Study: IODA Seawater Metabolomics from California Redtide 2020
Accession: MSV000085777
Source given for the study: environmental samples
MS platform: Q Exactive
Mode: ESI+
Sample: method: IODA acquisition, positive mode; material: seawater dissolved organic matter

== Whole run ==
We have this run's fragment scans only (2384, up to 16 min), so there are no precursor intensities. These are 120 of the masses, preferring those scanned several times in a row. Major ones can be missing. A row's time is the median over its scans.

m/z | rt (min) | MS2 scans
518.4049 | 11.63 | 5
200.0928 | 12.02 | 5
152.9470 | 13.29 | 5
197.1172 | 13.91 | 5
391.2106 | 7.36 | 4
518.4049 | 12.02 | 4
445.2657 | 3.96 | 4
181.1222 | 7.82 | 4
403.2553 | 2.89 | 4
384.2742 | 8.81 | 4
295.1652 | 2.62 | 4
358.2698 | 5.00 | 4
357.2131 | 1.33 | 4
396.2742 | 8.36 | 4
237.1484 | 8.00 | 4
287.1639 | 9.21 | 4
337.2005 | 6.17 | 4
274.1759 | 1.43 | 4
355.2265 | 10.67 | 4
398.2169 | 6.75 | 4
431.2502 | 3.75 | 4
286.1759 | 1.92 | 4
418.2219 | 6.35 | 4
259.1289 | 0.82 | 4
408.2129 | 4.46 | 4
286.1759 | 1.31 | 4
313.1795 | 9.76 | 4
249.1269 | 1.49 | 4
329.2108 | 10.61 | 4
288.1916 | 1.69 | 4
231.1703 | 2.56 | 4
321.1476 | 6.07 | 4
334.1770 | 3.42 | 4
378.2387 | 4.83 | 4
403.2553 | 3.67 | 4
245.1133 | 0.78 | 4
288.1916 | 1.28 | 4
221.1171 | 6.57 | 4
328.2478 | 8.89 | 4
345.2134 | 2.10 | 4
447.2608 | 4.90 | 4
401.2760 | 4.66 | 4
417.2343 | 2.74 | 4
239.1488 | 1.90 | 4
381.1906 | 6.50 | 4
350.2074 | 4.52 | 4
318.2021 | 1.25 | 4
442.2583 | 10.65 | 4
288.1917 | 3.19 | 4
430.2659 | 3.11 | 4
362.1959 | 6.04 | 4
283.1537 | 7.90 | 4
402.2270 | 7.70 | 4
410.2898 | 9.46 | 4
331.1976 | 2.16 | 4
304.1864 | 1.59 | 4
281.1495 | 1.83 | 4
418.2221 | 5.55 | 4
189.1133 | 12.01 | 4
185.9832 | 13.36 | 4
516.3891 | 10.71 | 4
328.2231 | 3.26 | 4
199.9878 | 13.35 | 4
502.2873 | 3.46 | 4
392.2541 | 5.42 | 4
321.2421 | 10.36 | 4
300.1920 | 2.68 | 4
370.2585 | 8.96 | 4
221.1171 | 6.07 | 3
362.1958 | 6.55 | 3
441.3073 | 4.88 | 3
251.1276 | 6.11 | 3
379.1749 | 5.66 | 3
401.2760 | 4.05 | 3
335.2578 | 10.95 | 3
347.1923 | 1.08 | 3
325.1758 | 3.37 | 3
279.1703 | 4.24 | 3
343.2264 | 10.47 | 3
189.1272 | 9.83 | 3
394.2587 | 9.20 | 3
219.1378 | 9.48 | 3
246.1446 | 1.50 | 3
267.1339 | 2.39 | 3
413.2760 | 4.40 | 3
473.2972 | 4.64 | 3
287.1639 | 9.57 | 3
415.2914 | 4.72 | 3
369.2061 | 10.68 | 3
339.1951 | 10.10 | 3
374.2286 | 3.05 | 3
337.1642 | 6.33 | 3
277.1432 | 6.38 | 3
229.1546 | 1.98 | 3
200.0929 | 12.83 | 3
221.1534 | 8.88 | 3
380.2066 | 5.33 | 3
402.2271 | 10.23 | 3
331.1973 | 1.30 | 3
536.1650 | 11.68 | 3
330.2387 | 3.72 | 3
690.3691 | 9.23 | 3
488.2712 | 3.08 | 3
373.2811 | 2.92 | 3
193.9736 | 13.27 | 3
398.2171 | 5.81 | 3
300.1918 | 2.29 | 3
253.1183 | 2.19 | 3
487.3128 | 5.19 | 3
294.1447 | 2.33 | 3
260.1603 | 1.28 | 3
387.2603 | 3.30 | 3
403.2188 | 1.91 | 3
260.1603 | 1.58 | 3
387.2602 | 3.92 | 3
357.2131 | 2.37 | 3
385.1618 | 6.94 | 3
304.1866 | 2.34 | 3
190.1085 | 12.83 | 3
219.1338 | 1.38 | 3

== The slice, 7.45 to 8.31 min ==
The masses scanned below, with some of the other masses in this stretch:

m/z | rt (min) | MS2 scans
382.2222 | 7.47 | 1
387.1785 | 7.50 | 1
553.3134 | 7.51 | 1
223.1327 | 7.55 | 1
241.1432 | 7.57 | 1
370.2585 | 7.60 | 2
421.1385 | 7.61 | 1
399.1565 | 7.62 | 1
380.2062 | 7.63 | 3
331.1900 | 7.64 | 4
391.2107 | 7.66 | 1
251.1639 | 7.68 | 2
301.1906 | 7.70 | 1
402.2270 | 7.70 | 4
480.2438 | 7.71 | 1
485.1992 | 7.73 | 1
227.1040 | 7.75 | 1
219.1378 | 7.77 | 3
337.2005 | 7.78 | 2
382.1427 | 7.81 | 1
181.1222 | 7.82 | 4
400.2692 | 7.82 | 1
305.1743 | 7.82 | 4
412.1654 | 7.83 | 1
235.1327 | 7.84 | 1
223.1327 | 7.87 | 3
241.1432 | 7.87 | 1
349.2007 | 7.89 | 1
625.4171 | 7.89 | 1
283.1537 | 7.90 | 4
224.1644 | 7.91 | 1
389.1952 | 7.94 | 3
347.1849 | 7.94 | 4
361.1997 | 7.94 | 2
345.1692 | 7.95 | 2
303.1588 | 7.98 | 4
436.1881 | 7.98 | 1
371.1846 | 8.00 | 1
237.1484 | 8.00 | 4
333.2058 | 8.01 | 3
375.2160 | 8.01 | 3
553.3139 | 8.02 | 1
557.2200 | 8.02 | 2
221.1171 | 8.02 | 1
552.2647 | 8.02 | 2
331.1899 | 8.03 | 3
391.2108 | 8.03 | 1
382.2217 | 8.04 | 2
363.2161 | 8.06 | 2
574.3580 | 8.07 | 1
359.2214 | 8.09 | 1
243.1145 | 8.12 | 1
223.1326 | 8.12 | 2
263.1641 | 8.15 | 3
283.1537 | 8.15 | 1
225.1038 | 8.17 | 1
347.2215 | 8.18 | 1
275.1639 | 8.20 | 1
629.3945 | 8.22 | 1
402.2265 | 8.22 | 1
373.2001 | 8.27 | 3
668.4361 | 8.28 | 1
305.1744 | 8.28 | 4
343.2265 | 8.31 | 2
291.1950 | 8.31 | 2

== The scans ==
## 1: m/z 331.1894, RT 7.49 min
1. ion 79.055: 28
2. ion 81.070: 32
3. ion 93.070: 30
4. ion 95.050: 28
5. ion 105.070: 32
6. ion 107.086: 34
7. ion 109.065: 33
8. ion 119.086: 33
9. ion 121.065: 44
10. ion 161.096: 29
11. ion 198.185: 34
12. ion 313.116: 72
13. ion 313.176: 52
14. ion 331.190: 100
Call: Assigned ions: 121.065 C8H9O+, 119.086 C9H11+, 107.086 C8H11+. Ion formula C20H27O4+; adduct and structure open.

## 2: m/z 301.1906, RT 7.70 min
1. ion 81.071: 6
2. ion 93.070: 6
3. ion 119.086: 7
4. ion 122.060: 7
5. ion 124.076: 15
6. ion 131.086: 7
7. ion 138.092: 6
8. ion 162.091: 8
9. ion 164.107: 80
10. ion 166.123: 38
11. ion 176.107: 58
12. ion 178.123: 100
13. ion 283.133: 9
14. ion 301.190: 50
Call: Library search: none. Candidate ion formulas, none certain: C18H25N2O2+ 0.69. The first would be C18H24N2O2 as [M+H]+. Under C18H25N2O2+: assigned ions: 178.123 C11H16NO+, 176.107 C11H14NO+, 164.107 C10H14NO+.

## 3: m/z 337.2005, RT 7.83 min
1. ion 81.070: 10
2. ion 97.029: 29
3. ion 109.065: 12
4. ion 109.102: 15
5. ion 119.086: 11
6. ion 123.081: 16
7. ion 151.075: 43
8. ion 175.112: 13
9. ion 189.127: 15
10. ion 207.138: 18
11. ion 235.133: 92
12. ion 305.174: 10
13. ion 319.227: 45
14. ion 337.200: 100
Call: Peaks explained: 235.133 C14H19O3+, 151.075 C9H11O2+, 97.029 C5H5O2+. Ion formula C19H29O5+; adduct and structure open.

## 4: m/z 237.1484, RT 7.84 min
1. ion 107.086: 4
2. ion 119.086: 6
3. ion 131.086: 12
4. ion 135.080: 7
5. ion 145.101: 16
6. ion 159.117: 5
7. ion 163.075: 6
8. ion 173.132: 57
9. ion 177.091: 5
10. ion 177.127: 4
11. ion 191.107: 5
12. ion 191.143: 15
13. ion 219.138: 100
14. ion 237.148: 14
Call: Assigned product ions: 219.138 C14H19O2+, 191.143 C13H19O+, 173.132 C13H17+, 163.075 C10H11O2+, 135.080 C9H11O+, 131.086 C10H11+. Likely formula C14H20O3 ([M+H]+, ion C14H21O3+).

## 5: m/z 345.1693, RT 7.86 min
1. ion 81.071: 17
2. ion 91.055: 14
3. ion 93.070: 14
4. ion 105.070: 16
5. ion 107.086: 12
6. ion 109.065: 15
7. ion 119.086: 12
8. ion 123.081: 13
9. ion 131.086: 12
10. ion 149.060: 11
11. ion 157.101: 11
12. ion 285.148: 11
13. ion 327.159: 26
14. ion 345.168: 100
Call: Peaks explained: 327.159 C20H23O4+, 109.065 C7H9O+, 105.070 C8H9+, 93.070 C7H9+, 91.055 C7H7+, 81.071 C6H9+. Ion formula C20H25O5+; adduct and structure open.

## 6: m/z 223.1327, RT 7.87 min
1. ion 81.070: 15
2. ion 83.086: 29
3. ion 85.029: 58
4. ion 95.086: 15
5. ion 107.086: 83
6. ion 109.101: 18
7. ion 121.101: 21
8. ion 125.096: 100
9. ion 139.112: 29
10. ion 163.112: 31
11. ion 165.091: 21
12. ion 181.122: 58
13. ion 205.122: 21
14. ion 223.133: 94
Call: Assigned product ions: 181.122 C11H17O2+, 125.096 C8H13O+, 107.086 C8H11+, 85.029 C4H5O2+. Ion formula C13H19O3+; adduct and structure open.

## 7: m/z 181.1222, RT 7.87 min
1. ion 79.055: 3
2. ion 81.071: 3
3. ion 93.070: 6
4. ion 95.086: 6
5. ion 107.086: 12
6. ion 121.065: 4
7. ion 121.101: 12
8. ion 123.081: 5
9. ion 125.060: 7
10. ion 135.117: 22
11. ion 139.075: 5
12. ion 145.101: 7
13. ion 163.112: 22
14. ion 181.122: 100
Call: Fragment formulas: 163.112 C11H15O+, 135.117 C10H15+, 125.060 C7H9O2+, 107.086 C8H11+, 95.086 C7H11+, 93.070 C7H9+. Dihydroactinidiolide, C11H16O2, [M+H]+, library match (level 2). SMILES C1=C2C(C)(C)CCCC2(C)OC1=O. (Organoheterocyclic compounds / Benzofurans)

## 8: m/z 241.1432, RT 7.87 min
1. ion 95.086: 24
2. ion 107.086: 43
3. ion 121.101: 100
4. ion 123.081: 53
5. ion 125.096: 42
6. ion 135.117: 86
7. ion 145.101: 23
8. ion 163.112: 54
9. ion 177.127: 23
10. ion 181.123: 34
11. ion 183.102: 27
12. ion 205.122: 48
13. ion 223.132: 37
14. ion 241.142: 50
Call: Assigned product ions: 205.122 C13H17O2+, 163.112 C11H15O+, 135.117 C10H15+, 125.096 C8H13O+, 123.081 C8H11O+, 107.086 C8H11+. Likely formula C13H20O4 ([M+H]+, ion C13H21O4+).

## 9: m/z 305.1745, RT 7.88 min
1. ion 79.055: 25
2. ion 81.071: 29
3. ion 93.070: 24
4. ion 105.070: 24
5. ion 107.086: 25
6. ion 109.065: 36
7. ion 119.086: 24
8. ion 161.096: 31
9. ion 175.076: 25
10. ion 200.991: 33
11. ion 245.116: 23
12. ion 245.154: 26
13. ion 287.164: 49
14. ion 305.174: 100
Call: Peaks explained: 287.164 C18H23O3+, 161.096 C11H13O+, 109.065 C7H9O+. Ion formula C18H25O4+; adduct and structure open.

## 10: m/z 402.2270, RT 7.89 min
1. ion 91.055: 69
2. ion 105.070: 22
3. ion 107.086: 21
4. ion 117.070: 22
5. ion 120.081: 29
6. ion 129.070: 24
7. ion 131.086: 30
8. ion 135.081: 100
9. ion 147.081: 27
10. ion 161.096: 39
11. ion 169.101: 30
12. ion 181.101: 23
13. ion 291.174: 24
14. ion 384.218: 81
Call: Ion formula C23H32NO5+; adduct and structure open.

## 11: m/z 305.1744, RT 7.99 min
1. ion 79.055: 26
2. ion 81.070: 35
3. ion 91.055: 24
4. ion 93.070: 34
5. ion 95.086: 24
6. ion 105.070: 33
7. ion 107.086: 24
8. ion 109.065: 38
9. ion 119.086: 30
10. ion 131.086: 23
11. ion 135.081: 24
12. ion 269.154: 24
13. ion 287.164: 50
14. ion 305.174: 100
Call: Ion formula C18H25O4+; adduct and structure open.

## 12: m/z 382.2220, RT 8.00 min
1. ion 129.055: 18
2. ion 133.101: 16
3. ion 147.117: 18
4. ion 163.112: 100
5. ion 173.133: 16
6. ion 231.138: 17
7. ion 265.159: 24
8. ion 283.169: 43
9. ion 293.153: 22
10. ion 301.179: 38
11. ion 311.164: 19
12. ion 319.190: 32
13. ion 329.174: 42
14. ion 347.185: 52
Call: Peaks explained: 347.185 C20H27O5+, 163.112 C11H15O+. Likely formula C20H28O6 ([M+NH4]+, ion C20H32NO6+).

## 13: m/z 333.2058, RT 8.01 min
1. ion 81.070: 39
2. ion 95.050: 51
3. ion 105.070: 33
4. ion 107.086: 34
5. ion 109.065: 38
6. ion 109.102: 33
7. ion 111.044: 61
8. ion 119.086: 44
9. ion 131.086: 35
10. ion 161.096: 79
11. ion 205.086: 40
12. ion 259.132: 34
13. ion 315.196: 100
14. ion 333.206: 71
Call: Ion formula C20H29O4+; adduct and structure open.

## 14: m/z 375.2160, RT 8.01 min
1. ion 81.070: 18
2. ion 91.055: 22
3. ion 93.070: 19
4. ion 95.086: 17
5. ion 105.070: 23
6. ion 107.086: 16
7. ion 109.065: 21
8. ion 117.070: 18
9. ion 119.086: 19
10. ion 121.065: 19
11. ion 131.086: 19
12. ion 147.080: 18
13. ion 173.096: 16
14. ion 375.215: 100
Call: Fragment formulas: 109.065 C7H9O+, 105.070 C8H9+, 91.055 C7H7+. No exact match. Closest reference: Bufarenogin, CC12CCC(O)CC1CCC1C2C(=O)C(O)C2(C)C(c3ccc(=O)oc3)CCC12O ([M+H]+ 417.2272), shifted by -42.0106 (-C2H2O). Formula C22H30O5, [M+H]+. The link is tentative.

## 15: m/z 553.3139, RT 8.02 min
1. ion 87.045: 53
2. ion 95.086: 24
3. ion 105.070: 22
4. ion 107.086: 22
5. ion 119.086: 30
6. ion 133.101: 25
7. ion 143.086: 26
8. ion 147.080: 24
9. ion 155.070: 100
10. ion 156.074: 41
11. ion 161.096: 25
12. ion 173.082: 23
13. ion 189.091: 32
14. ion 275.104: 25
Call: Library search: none. No formula scored well. Fragments with one fitting formula: 155.070 C8H11O3+, 143.086 C11H11+, 119.086 C9H11+, 95.086 C7H11+, 87.045 C4H7O2+.

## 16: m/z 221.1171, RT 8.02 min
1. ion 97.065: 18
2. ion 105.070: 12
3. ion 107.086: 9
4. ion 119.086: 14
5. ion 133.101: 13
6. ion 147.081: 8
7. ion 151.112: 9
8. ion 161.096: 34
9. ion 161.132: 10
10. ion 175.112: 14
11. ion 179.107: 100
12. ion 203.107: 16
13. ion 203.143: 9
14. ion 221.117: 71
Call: Assigned product ions: 203.107 C13H15O2+, 179.107 C11H15O2+, 161.096 C11H13O+, 97.065 C6H9O+. Ion formula C13H17O3+; adduct and structure open.

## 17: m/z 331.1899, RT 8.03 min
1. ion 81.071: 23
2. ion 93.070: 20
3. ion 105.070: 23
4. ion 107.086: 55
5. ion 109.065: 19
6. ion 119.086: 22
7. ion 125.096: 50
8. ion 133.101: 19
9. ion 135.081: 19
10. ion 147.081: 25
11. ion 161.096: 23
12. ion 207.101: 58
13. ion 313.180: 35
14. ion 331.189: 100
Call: Assigned product ions: 313.180 C20H25O3+, 207.101 C12H15O3+, 125.096 C8H13O+, 107.086 C8H11+, 105.070 C8H9+, 81.071 C6H9+. Ion formula C20H27O4+; adduct and structure open.

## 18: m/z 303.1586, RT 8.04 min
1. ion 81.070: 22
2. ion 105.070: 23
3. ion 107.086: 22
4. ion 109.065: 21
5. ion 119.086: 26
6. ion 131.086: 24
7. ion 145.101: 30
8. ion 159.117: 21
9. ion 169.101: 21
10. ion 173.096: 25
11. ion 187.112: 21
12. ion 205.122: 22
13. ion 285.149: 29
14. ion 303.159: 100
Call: Fragments: 285.149 C18H21O3+, 119.086 C9H11+. Ion formula C18H23O4+; adduct and structure open.

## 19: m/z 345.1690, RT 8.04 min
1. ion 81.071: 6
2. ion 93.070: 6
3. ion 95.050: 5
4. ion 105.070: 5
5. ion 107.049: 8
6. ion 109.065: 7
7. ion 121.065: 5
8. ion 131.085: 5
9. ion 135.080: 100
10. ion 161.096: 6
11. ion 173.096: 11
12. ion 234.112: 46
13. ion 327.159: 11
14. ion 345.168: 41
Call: Assigned product ions: 327.159 C20H23O4+, 173.096 C12H13O+, 135.080 C9H11O+, 109.065 C7H9O+, 107.049 C7H7O+, 81.071 C6H9+. Ion formula C20H25O5+; adduct and structure open.

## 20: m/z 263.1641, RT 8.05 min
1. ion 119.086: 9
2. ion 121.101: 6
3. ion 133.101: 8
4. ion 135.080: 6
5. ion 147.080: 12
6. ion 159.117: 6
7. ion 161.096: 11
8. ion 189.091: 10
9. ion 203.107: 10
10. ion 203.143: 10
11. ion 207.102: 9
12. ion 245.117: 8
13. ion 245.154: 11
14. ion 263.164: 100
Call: Assigned ions: 245.154 C16H21O2+, 203.143 C14H19O+, 203.107 C13H15O2+, 161.096 C11H13O+. Ion formula C16H23O3+; adduct and structure open.

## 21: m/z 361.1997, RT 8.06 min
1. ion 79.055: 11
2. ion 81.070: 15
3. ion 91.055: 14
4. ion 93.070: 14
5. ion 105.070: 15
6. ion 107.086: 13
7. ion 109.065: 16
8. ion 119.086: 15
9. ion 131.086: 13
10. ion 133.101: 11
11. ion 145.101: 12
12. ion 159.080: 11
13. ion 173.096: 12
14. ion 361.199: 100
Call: Peaks explained: 119.086 C9H11+, 109.065 C7H9O+, 105.070 C8H9+, 93.070 C7H9+, 91.055 C7H7+, 81.070 C6H9+. C21H28O5, [M+H]+: Cortisone or an isomer (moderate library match). CC12CCC(=O)C=C1CCC1C2C(=O)CC2(C)C1CCC2(O)C(=O)CO. Compound class: Lipids and lipid-like molecules > Steroids and steroid derivatives.

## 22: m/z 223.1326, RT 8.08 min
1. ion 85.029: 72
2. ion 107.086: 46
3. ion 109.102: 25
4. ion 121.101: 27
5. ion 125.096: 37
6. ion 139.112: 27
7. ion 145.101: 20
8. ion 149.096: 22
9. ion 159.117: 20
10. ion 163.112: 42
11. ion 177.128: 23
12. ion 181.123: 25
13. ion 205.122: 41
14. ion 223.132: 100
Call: Assigned ions: 205.122 C13H17O2+, 163.112 C11H15O+, 107.086 C8H11+, 85.029 C4H5O2+. Ion formula C13H19O3+; adduct and structure open.

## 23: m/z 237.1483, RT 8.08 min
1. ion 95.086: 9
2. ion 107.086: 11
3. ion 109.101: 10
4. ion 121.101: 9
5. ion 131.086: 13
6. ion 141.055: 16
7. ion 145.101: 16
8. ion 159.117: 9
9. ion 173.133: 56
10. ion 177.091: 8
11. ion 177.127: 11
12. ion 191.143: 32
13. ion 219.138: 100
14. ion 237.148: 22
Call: Likely formula C14H20O3 ([M+H]+, ion C14H21O3+).

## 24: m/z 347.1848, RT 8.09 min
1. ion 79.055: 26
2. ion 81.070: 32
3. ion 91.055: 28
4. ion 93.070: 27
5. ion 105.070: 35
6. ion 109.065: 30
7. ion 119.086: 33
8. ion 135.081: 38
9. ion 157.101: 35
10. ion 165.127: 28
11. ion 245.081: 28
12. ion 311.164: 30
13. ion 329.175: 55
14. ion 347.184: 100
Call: Assigned ions: 329.175 C20H25O4+, 157.101 C12H13+, 135.081 C9H11O+. Ion formula C20H27O5+; adduct and structure open.

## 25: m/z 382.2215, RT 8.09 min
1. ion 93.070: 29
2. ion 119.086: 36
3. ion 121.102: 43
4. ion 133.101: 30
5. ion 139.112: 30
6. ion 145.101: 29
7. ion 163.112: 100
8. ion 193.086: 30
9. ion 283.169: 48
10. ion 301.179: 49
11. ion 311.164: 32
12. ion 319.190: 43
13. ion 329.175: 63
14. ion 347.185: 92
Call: Likely formula C20H28O6 ([M+NH4]+, ion C20H32NO6+).

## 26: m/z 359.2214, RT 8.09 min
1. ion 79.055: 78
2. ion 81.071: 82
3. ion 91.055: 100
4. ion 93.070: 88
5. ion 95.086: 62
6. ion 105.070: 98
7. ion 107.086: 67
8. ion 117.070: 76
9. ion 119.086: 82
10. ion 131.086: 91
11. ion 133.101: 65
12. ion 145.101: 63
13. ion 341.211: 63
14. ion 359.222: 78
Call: Fragments: 131.086 C10H11+, 105.070 C8H9+, 93.070 C7H9+, 91.055 C7H7+. Likely formula C22H30O4 ([M+H]+, ion C22H31O4+).
Ranked candidates for C22H30O4 [M+H]+: Canrenoic acid, CC12CCC(=O)C=C1C=CC1C2CCC2(C)C1CCC2(O)CCC(=O)O 0.24; 13-epi-13-J4-NeuroP, CCC1C(=O)C=CC1C=CC(O)CC=CCC=CCC=CCCC(=O)O 0.04; none of these 0.72

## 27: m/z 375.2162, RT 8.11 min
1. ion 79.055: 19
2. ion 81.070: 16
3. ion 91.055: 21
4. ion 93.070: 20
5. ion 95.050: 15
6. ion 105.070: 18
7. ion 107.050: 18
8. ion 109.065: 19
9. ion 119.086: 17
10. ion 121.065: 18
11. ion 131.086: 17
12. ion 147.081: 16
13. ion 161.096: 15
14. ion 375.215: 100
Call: Fragment formulas: 93.070 C7H9+, 91.055 C7H7+. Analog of Bufarenogin (CC12CCC(O)CC1CCC1C2C(=O)C(O)C2(C)C(c3ccc(=O)oc3)CCC12O); mass difference -42.0106, -C2H2O. So [M+H]+ of C22H30O5. Treat the relationship as a lead only.

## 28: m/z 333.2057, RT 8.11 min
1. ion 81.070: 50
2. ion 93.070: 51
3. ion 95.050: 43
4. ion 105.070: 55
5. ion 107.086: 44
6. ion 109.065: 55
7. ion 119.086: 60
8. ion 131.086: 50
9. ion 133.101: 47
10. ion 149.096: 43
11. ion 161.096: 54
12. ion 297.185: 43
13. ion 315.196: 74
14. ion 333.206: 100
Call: Peaks explained: 315.196 C20H27O3+, 119.086 C9H11+, 109.065 C7H9O+, 105.070 C8H9+. Ion formula C20H29O4+; adduct and structure open.

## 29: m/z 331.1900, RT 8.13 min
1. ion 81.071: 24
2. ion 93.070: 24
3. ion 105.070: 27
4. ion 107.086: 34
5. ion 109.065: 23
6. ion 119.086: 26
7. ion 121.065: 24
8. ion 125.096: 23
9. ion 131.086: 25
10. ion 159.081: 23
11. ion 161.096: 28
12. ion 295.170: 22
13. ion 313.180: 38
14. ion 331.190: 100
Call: Fragments: 313.180 C20H25O3+, 161.096 C11H13O+, 107.086 C8H11+, 105.070 C8H9+. Ion formula C20H27O4+; adduct and structure open.

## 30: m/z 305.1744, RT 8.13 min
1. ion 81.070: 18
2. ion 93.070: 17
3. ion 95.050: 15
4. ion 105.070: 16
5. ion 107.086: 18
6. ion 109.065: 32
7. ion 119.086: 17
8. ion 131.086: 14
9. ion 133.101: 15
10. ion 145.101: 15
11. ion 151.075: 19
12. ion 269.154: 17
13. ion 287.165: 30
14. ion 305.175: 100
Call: Assigned product ions: 287.165 C18H23O3+, 151.075 C9H11O2+, 109.065 C7H9O+, 107.086 C8H11+, 93.070 C7H9+, 81.070 C6H9+. Ion formula C18H25O4+; adduct and structure open.

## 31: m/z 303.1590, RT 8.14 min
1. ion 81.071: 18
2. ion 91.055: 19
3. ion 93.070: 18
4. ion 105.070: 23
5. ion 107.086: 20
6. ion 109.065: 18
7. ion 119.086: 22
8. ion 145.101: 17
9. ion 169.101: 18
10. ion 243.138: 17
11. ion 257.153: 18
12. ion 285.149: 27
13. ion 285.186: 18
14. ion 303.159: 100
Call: Fragments: 285.149 C18H21O3+, 119.086 C9H11+, 107.086 C8H11+, 105.070 C8H9+. Ion formula C18H23O4+; adduct and structure open.

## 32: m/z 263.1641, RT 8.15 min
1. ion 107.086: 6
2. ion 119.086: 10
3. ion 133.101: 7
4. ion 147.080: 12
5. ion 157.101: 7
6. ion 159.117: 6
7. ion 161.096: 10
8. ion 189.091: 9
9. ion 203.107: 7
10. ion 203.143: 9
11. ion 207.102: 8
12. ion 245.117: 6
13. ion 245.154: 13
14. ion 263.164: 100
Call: Fragments: 245.154 C16H21O2+, 161.096 C11H13O+, 119.086 C9H11+. Ion formula C16H23O3+; adduct and structure open.

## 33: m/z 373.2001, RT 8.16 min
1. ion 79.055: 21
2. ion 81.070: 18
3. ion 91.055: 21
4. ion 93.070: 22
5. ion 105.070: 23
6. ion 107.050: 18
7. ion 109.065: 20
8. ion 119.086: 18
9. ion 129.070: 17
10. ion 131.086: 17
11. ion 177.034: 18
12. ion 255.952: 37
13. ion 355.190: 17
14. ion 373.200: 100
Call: Assigned ions: 105.070 C8H9+, 93.070 C7H9+. Ion formula C22H29O5+; adduct and structure open.

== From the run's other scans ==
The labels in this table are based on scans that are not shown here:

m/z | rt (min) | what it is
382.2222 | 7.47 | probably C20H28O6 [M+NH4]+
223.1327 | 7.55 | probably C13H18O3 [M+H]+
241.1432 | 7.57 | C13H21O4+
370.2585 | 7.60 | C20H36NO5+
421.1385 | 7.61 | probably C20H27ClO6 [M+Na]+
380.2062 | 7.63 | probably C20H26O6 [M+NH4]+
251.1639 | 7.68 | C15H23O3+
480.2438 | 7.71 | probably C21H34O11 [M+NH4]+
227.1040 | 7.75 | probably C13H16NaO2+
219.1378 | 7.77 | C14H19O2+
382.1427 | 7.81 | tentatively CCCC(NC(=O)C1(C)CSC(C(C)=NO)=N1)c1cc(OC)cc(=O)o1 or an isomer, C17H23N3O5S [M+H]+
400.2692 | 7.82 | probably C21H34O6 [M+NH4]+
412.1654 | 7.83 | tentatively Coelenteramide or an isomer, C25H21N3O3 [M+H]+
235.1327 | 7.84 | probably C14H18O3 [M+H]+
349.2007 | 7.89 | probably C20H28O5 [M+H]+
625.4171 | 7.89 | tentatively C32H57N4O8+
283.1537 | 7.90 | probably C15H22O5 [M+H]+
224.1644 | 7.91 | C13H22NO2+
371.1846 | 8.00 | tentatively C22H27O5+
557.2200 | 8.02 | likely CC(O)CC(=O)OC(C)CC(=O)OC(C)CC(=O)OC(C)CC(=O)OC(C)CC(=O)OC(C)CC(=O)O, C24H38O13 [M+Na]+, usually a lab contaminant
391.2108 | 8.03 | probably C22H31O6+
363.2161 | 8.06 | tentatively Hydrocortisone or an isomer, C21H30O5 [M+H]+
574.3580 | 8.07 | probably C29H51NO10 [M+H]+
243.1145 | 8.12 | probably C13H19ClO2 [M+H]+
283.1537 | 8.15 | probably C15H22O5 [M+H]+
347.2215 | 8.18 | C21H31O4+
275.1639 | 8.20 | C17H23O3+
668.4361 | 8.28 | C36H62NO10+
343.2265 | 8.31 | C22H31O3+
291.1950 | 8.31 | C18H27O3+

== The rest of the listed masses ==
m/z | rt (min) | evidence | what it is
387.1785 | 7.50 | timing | probably [M+Na]+ of the molecule that gives 382.2222 (C20H28O6)
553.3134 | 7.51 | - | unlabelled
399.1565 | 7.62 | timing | probably [M+H]+ of the molecule that gives 421.1385 (C20H27ClO6)
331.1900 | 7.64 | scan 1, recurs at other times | C20H27O4+ (perhaps background, or a peak's tail)
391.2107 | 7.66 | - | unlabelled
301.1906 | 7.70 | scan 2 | unlabelled
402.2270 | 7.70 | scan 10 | C23H32NO5+
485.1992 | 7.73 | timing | probably [M+Na]+ of the molecule that gives 480.2438 (C21H34O11)
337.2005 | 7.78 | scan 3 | C19H29O5+
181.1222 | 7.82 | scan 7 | putatively Dihydroactinidiolide, C11H16O2 [M+H]+
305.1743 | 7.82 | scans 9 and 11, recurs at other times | C18H25O4+ (perhaps background, or a peak's tail)
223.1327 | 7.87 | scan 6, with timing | probably [M+H-H2O]+ of the molecule that gives 241.1432 (C13H20O4)
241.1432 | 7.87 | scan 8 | probably C13H20O4 [M+H]+
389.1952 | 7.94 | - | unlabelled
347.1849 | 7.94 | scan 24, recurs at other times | C20H27O5+ (perhaps background, or a peak's tail)
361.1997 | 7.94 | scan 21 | tentatively Cortisone or an isomer, C21H28O5 [M+H]+
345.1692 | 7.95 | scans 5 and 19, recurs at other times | C20H25O5+ (perhaps background, or a peak's tail)
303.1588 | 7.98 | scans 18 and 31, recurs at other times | C18H23O4+ (perhaps background, or a peak's tail)
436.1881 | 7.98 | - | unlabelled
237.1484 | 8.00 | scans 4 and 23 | probably C14H20O3 [M+H]+
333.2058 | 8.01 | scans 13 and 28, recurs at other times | C20H29O4+ (perhaps background, or a peak's tail)
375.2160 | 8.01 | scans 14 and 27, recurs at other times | probably C22H30O5 [M+H]+ (perhaps background, or a peak's tail)
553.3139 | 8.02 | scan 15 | unlabelled
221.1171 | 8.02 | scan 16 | C13H17O3+
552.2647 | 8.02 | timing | probably [M+NH4]+ of the molecule that gives 557.2200 (C24H38O13), usually a lab contaminant
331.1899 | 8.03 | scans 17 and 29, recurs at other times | C20H27O4+ (perhaps background, or a peak's tail)
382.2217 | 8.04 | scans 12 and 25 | probably C20H28O6 [M+NH4]+
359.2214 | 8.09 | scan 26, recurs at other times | probably C22H30O4 [M+H]+ (perhaps background, or a peak's tail)
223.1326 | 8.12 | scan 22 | C13H19O3+
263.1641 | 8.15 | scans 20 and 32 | C16H23O3+
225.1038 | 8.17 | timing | probably [M+H-H2O]+ of the molecule that gives 243.1145 (C13H19ClO2)
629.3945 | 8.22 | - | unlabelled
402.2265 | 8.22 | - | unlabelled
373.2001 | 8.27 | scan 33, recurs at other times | C22H29O5+ (perhaps background, or a peak's tail)
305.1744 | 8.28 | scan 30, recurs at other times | C18H25O4+ (perhaps background, or a peak's tail)

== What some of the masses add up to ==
- At 7.47 min, 2 masses probably come from one molecule, C20H28O6: 382.2222 [M+NH4]+ and 387.1785 [M+Na]+.
- At 7.61 min, 2 masses probably come from one molecule, C20H27ClO6: 421.1385 [M+Na]+ and 399.1565 [M+H]+.
- At 7.71 min, 2 masses probably come from one molecule, C21H34O11: 480.2438 [M+NH4]+ and 485.1992 [M+Na]+.
- At 7.87 min, 2 masses probably come from one molecule, C13H20O4: 241.1432 [M+H]+ and 223.1327 [M+H-H2O]+.
- At 8.02 min, 2 masses probably come from one molecule, likely CC(O)CC(=O)OC(C)CC(=O)OC(C)CC(=O)OC(C)CC(=O)OC(C)CC(=O)OC(C)CC(=O)O (C24H38O13), usually a lab contaminant: 557.2200 [M+Na]+ and 552.2647 [M+NH4]+.
- At 8.12 min, 2 masses probably come from one molecule, C13H19ClO2: 243.1145 [M+H]+ and 225.1038 [M+H-H2O]+.